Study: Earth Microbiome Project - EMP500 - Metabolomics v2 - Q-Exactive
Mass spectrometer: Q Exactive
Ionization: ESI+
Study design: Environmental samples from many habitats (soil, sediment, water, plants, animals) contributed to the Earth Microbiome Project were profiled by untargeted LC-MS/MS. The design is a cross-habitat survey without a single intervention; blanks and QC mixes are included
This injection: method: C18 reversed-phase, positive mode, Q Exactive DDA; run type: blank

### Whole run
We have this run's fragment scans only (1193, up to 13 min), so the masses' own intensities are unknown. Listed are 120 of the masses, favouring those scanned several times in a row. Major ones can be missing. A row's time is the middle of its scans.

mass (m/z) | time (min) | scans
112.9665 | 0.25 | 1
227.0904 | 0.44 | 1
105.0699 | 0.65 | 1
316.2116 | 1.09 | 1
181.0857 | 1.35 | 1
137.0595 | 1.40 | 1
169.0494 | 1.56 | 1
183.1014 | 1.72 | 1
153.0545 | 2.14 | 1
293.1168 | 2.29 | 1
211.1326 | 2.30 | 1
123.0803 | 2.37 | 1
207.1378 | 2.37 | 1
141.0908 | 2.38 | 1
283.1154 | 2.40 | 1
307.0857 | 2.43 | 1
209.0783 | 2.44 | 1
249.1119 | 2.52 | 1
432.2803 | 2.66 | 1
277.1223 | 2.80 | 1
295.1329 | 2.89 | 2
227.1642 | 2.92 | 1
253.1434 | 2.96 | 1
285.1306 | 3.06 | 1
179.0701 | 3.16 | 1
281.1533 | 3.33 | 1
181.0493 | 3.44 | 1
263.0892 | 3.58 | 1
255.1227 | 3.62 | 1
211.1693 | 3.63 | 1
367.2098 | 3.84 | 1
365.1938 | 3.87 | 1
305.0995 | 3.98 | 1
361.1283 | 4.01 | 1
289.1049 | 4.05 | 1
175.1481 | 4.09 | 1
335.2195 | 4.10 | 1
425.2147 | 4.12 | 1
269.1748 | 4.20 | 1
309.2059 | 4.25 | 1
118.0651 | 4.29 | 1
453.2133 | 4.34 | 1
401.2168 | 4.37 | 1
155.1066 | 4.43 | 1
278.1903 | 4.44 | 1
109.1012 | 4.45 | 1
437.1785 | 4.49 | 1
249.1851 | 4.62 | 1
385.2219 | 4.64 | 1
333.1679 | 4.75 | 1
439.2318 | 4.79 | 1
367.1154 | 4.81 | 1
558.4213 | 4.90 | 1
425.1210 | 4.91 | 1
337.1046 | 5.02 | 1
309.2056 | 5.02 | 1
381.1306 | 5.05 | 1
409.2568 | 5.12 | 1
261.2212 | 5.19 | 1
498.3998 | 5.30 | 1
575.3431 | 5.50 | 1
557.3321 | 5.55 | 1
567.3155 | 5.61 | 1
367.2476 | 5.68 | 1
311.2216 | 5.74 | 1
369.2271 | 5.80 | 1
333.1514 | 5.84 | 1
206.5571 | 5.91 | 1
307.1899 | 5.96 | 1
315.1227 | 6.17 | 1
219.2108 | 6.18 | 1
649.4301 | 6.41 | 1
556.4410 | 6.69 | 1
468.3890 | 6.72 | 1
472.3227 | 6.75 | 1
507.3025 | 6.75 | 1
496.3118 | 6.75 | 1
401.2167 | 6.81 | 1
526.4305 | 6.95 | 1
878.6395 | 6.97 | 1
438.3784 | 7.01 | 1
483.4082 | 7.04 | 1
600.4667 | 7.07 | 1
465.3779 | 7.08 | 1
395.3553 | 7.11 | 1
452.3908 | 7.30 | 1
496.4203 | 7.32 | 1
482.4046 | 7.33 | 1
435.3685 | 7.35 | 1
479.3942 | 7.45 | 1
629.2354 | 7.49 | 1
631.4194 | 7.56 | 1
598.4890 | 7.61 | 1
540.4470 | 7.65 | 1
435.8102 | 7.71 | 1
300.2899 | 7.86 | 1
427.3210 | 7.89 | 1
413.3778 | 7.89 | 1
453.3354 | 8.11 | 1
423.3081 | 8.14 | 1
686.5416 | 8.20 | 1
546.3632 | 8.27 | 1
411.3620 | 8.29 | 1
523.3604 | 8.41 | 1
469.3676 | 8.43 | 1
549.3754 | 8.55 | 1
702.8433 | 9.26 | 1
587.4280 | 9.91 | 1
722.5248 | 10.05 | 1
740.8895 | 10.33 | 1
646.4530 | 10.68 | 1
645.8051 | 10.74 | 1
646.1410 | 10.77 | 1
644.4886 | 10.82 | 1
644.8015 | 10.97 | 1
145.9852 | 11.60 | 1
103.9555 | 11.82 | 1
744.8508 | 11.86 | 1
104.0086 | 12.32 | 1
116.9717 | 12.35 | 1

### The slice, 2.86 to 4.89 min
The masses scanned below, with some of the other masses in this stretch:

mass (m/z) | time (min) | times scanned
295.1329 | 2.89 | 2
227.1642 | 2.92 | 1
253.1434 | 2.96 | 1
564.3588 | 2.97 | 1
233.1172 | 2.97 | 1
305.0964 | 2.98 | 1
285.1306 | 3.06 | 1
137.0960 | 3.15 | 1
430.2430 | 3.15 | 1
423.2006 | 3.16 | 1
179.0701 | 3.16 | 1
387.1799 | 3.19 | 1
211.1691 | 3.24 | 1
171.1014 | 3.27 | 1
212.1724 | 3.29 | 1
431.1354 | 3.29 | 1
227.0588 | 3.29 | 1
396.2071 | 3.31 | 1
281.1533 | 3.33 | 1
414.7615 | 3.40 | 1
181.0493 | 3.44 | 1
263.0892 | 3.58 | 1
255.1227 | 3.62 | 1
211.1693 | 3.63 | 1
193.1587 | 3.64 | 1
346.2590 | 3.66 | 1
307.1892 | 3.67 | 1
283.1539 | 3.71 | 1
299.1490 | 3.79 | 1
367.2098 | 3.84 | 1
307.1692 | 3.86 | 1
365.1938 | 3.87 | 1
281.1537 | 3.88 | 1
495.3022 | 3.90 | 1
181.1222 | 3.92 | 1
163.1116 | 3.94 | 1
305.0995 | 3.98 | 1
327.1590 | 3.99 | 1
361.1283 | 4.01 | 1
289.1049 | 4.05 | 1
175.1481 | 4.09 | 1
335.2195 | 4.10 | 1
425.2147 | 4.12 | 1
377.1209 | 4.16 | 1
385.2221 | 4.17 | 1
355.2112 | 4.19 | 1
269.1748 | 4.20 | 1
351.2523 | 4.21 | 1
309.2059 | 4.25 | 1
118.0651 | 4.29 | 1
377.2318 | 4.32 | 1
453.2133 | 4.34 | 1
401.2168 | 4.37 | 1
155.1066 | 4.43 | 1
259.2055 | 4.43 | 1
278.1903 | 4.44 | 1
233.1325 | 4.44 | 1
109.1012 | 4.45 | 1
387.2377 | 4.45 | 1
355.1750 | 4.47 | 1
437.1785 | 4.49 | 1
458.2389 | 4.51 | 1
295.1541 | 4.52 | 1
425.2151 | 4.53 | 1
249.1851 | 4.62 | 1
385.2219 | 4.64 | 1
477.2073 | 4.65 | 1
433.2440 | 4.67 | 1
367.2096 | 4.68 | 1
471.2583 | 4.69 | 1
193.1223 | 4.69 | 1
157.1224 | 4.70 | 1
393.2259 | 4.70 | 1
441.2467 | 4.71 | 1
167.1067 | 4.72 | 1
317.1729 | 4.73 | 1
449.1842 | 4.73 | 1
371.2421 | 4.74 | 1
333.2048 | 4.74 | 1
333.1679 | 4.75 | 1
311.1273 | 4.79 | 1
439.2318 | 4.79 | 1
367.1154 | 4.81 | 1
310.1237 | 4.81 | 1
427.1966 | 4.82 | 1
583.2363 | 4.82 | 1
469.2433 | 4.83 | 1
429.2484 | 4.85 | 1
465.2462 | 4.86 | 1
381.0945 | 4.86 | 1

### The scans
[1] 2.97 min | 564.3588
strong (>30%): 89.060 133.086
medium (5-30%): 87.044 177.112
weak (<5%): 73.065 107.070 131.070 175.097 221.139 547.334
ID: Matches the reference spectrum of dodecaethylene glycol. Formula C24H50O13, ion [M+NH4]+, structure O(CCOCCOCCOCCOCCOCCO)CCOCCOCCOCCOCCOCCO.

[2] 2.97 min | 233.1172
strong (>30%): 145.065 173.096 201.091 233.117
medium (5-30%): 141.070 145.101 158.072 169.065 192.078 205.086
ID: Composition C14H17O3+; not identified further. (p = 1.00)

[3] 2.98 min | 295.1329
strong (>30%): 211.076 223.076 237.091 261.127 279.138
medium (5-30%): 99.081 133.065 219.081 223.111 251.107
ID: Composition C19H19O3+; not identified further. (p = 0.94)

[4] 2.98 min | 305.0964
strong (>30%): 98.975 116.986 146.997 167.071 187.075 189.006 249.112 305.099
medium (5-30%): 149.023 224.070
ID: By mass alone: 167.071 C9H11O3+.

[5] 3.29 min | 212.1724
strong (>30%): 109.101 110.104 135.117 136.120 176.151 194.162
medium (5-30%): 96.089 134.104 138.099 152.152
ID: Composition C13H23O2+; not identified further. The selected precursor is its M+1 isotope peak.

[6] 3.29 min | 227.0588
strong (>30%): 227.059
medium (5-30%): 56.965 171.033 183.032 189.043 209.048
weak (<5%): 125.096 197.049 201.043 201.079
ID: Reads as metal adduct ion. (p = 0.64)

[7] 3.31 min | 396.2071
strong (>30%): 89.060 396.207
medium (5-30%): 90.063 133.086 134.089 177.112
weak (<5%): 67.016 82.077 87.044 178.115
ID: By mass alone: 133.086 C6H13O3+, 89.060 C4H9O2+, 87.044 C4H7O2+.

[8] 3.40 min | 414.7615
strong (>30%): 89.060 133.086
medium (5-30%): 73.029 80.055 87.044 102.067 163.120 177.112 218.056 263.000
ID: By mass alone: 133.086 C6H13O3+, 89.060 C4H9O2+, 87.044 C4H7O2+, 73.029 C3H5O2+.

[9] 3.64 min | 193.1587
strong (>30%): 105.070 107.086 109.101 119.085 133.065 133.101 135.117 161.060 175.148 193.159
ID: Composition C13H21O+; not identified further. (p = 1.00)

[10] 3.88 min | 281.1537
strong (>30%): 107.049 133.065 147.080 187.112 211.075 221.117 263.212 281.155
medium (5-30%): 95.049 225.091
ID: Likely formula C19H20O2 ([M+H]+, ion C19H21O2+). (p = 0.83)

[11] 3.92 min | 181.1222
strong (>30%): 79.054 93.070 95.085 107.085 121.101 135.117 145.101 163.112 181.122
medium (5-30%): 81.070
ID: Neutral formula C11H16O2 ([M+H]+); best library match Dihydroactinidiolide, SMILES CC1(C)CCCC2(C)OC(=O)C=C12. Belongs to Organoheterocyclic compounds / Benzofurans.

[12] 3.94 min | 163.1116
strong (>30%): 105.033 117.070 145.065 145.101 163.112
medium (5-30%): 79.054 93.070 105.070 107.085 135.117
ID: Appears at about the same time as scan 11, and together they fit one molecule, C11H16O2, as [M+H]+ there and [M+H-H2O]+ here. That would make the ion C11H15O+.

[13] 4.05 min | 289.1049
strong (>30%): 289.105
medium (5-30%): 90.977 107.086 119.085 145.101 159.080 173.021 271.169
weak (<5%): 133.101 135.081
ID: Likely formula C14H18O5 ([M+Na]+, ion C14H18NaO5+). This scan alone may not settle the call. (p = 0.71)

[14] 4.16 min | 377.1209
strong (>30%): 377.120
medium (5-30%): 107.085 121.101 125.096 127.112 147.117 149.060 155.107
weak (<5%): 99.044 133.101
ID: Ranked ion formulas (unconfirmed): C17H22NaO8+, score 0.24; C23H21O3S+, score 0.17; C14H26KO9+, score 0.15. By mass alone: 155.107 C9H15O2+, 147.117 C11H15+, 127.112 C8H15O+, 125.096 C8H13O+, 107.085 C8H11+.

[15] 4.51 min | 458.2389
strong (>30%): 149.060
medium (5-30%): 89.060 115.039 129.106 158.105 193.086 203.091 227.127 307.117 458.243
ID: By mass alone: 115.039 C5H7O3+, 89.060 C4H9O2+.

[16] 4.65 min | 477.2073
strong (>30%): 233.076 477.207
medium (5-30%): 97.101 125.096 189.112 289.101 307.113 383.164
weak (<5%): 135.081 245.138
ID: By mass alone: 135.081 C9H11O+, 125.096 C8H13O+, 97.101 C7H13+.

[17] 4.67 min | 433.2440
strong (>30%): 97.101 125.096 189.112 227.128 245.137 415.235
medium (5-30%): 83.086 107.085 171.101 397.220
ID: Probably not a sample metabolite as such: magnesium adduct ion, MgC18H39N3O5S+. (p = 0.54)

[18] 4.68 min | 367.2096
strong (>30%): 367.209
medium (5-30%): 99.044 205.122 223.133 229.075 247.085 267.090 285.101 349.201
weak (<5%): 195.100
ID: Tentative composition C18H32NaO6+. Another ion of the same compound would help confirm this.

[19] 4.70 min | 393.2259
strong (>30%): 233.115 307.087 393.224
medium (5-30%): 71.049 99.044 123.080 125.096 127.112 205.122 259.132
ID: Likely formula C20H34O6 ([M+Na]+, ion C20H34NaO6+). (p = 0.84)

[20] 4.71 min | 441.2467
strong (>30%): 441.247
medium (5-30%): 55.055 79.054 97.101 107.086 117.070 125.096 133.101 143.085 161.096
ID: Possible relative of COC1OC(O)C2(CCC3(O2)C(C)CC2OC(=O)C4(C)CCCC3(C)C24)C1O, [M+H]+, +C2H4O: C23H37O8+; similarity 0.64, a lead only. Ranked ion formulas (unconfirmed): C23H37O8+, score 0.16. By mass alone: 133.101 C10H13+, 125.096 C8H13O+, 117.070 C9H9+, 107.086 C8H11+, 97.101 C7H13+.

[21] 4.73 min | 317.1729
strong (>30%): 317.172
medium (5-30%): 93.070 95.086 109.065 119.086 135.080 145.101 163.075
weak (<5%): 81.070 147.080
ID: Tentative composition C17H26NaO4+. Another ion of the same compound would help confirm this. (p = 0.56)

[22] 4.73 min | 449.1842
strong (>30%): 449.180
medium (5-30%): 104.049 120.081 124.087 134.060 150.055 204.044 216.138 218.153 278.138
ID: By mass alone: 124.087 C6H10N3+, 120.081 C8H10N+, 104.049 C7H6N+.

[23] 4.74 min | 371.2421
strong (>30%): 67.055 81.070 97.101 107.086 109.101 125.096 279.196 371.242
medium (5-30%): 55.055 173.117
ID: Likely formula C20H34O6 ([M+H]+, ion C20H35O6+). (p = 0.78)

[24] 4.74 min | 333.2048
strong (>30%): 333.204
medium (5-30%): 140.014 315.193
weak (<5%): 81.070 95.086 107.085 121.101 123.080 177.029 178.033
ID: Composition C20H29O4+; not identified further. This scan alone may not settle the call. (p = 0.93)

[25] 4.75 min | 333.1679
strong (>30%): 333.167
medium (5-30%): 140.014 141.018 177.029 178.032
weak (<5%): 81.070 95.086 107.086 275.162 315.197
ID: By mass alone: 107.086 C8H11+, 95.086 C7H11+, 81.070 C6H9+.

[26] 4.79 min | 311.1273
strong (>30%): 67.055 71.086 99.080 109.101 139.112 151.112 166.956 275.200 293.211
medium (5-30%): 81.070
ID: Composition C19H19O4+; not identified further. Another ion of the same compound would help confirm this. (p = 0.91)

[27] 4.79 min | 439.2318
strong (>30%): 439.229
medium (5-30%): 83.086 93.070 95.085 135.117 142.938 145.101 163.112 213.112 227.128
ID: Ranked ion formulas (unconfirmed): C23H35O8+, score 0.74. By mass alone: 163.112 C11H15O+, 135.117 C10H15+, 95.085 C7H11+, 93.070 C7H9+, 83.086 C6H11+.

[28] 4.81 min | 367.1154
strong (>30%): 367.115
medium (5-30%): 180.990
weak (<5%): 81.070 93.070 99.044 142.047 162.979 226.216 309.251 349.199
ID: Tentative composition C19H20NaO6+. Another ion of the same compound would help confirm this. (p = 0.86)

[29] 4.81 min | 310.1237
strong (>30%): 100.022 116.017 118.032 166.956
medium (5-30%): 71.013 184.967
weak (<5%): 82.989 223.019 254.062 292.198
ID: Tentative composition C12H25NO4PS+. (p = 0.67).
Candidates for C12H24NO4PS [M+H]+, with the chance of each: CCCCOP(=O)(OCCCC)SC=CC(=O)NC (in silico), p=0.13 | something else, p=0.87

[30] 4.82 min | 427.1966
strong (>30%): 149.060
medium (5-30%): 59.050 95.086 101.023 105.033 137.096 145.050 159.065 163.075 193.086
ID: Ranked ion formulas (unconfirmed): C21H31O9+, score 0.85; C22H35O4S2+, score 0.10. If right, neutral C21H30O9, [M+H]+. By mass alone: 159.065 C7H11O4+, 145.050 C6H9O4+, 137.096 C9H13O+, 95.086 C7H11+, 59.050 C3H7O+.

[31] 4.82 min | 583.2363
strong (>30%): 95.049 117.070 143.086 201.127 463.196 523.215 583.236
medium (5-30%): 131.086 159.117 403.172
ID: Tentative composition C26H40NaO13+. (p = 0.74)

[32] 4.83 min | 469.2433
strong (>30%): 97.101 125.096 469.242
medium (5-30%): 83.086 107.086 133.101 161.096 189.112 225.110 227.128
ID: Tentative composition C24H37O9+. (p = 0.57)

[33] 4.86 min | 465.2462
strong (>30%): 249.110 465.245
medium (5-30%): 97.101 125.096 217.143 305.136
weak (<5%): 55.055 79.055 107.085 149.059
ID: Likely formula C23H38O8 ([M+Na]+, ion C23H38NaO8+). This scan alone may not settle the call. (p = 0.77)

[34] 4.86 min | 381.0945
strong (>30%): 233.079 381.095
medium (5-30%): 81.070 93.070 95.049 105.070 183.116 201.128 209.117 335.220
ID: Ranked ion formulas (unconfirmed): C14H22O10P+, score 0.57; C19H18NaO7+, score 0.18. By mass alone: 105.070 C8H9+, 95.049 C6H7O+, 93.070 C7H9+, 81.070 C6H9+.

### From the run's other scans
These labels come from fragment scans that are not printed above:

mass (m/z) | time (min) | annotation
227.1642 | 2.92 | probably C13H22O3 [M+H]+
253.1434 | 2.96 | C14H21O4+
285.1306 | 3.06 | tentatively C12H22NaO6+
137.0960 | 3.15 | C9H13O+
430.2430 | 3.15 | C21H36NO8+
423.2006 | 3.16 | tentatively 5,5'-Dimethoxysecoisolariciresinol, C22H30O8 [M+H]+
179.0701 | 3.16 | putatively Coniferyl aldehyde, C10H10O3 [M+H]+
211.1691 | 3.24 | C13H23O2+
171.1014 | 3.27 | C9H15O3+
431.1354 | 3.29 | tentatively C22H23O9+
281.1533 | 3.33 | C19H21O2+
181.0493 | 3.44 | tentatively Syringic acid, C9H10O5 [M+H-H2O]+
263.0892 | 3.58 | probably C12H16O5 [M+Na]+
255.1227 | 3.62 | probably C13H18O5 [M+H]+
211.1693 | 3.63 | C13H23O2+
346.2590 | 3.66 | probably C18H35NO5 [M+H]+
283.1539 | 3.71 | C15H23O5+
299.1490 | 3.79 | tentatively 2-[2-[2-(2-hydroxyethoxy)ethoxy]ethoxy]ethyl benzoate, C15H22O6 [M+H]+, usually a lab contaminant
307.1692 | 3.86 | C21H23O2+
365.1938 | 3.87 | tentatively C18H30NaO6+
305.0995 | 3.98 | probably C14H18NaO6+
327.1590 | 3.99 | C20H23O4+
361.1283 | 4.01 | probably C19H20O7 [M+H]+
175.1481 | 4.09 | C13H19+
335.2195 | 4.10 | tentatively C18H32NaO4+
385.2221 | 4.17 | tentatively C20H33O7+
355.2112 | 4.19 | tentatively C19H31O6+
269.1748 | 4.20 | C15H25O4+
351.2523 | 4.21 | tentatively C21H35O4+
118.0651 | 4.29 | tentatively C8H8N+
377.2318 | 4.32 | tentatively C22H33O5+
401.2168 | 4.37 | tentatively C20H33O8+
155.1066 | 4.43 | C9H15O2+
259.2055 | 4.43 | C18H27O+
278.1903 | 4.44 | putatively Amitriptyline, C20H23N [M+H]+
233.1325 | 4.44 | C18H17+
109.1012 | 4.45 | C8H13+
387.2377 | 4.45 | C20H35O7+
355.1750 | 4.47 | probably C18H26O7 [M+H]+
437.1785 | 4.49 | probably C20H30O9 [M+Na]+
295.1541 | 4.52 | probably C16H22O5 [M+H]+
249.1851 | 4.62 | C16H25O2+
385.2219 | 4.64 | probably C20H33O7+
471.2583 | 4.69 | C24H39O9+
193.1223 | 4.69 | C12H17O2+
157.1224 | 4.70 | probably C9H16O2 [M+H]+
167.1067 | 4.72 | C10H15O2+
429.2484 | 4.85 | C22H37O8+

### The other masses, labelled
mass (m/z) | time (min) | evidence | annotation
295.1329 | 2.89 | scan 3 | C19H19O3+
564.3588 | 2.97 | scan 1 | putatively dodecaethylene glycol, C24H50O13 [M+NH4]+, usually a lab contaminant
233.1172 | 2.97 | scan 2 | C14H17O3+
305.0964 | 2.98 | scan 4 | not assigned
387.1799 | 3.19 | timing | probably [M+H-2H2O]+ of the molecule that gives 423.2006 (tentatively 5,5'-Dimethoxysecoisolariciresinol)
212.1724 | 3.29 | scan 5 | perhaps an isotope peak of C13H23O2+
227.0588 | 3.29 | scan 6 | probably a metal adduct ion
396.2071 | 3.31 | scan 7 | not assigned
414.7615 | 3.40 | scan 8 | not assigned
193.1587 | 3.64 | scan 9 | C13H21O+
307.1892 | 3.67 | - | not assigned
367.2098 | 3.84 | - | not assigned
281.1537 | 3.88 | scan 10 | probably C19H20O2 [M+H]+
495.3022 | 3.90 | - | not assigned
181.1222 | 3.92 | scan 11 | putatively Dihydroactinidiolide, C11H16O2 [M+H]+
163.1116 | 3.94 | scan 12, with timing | probably [M+H-H2O]+ of the molecule that gives 181.1222 (putatively Dihydroactinidiolide)
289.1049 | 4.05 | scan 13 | probably C14H18O5 [M+Na]+
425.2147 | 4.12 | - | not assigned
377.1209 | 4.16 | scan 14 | not assigned
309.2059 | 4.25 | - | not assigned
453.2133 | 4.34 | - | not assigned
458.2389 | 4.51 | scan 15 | not assigned
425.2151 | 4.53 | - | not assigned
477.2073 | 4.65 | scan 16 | not assigned
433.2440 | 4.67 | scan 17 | probably a magnesium adduct ion
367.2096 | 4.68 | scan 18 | tentatively C18H32NaO6+
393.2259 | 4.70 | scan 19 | probably C20H34O6 [M+Na]+
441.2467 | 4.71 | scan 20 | not assigned
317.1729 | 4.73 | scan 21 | tentatively C17H26NaO4+
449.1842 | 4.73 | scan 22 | not assigned
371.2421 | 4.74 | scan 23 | probably C20H34O6 [M+H]+
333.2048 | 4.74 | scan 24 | probably C20H29O4+
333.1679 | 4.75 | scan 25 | not assigned
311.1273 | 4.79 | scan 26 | probably C19H19O4+
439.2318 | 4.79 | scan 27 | not assigned
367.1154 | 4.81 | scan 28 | tentatively C19H20NaO6+
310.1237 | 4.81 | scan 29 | tentatively C12H25NO4PS+
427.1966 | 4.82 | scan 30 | not assigned
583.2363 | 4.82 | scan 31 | tentatively C26H40NaO13+
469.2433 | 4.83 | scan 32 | tentatively C24H37O9+
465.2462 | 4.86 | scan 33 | probably C23H38O8 [M+Na]+
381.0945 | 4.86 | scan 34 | not assigned

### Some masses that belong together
- At 3.16 min, 2 masses probably come from one molecule, tentatively 5,5'-Dimethoxysecoisolariciresinol (C22H30O8): 423.2006 [M+H]+ and 387.1799 [M+H-2H2O]+.
- At 3.92 min, 2 masses probably come from one molecule, putatively Dihydroactinidiolide (C11H16O2): 181.1222 [M+H]+ and 163.1116 [M+H-H2O]+.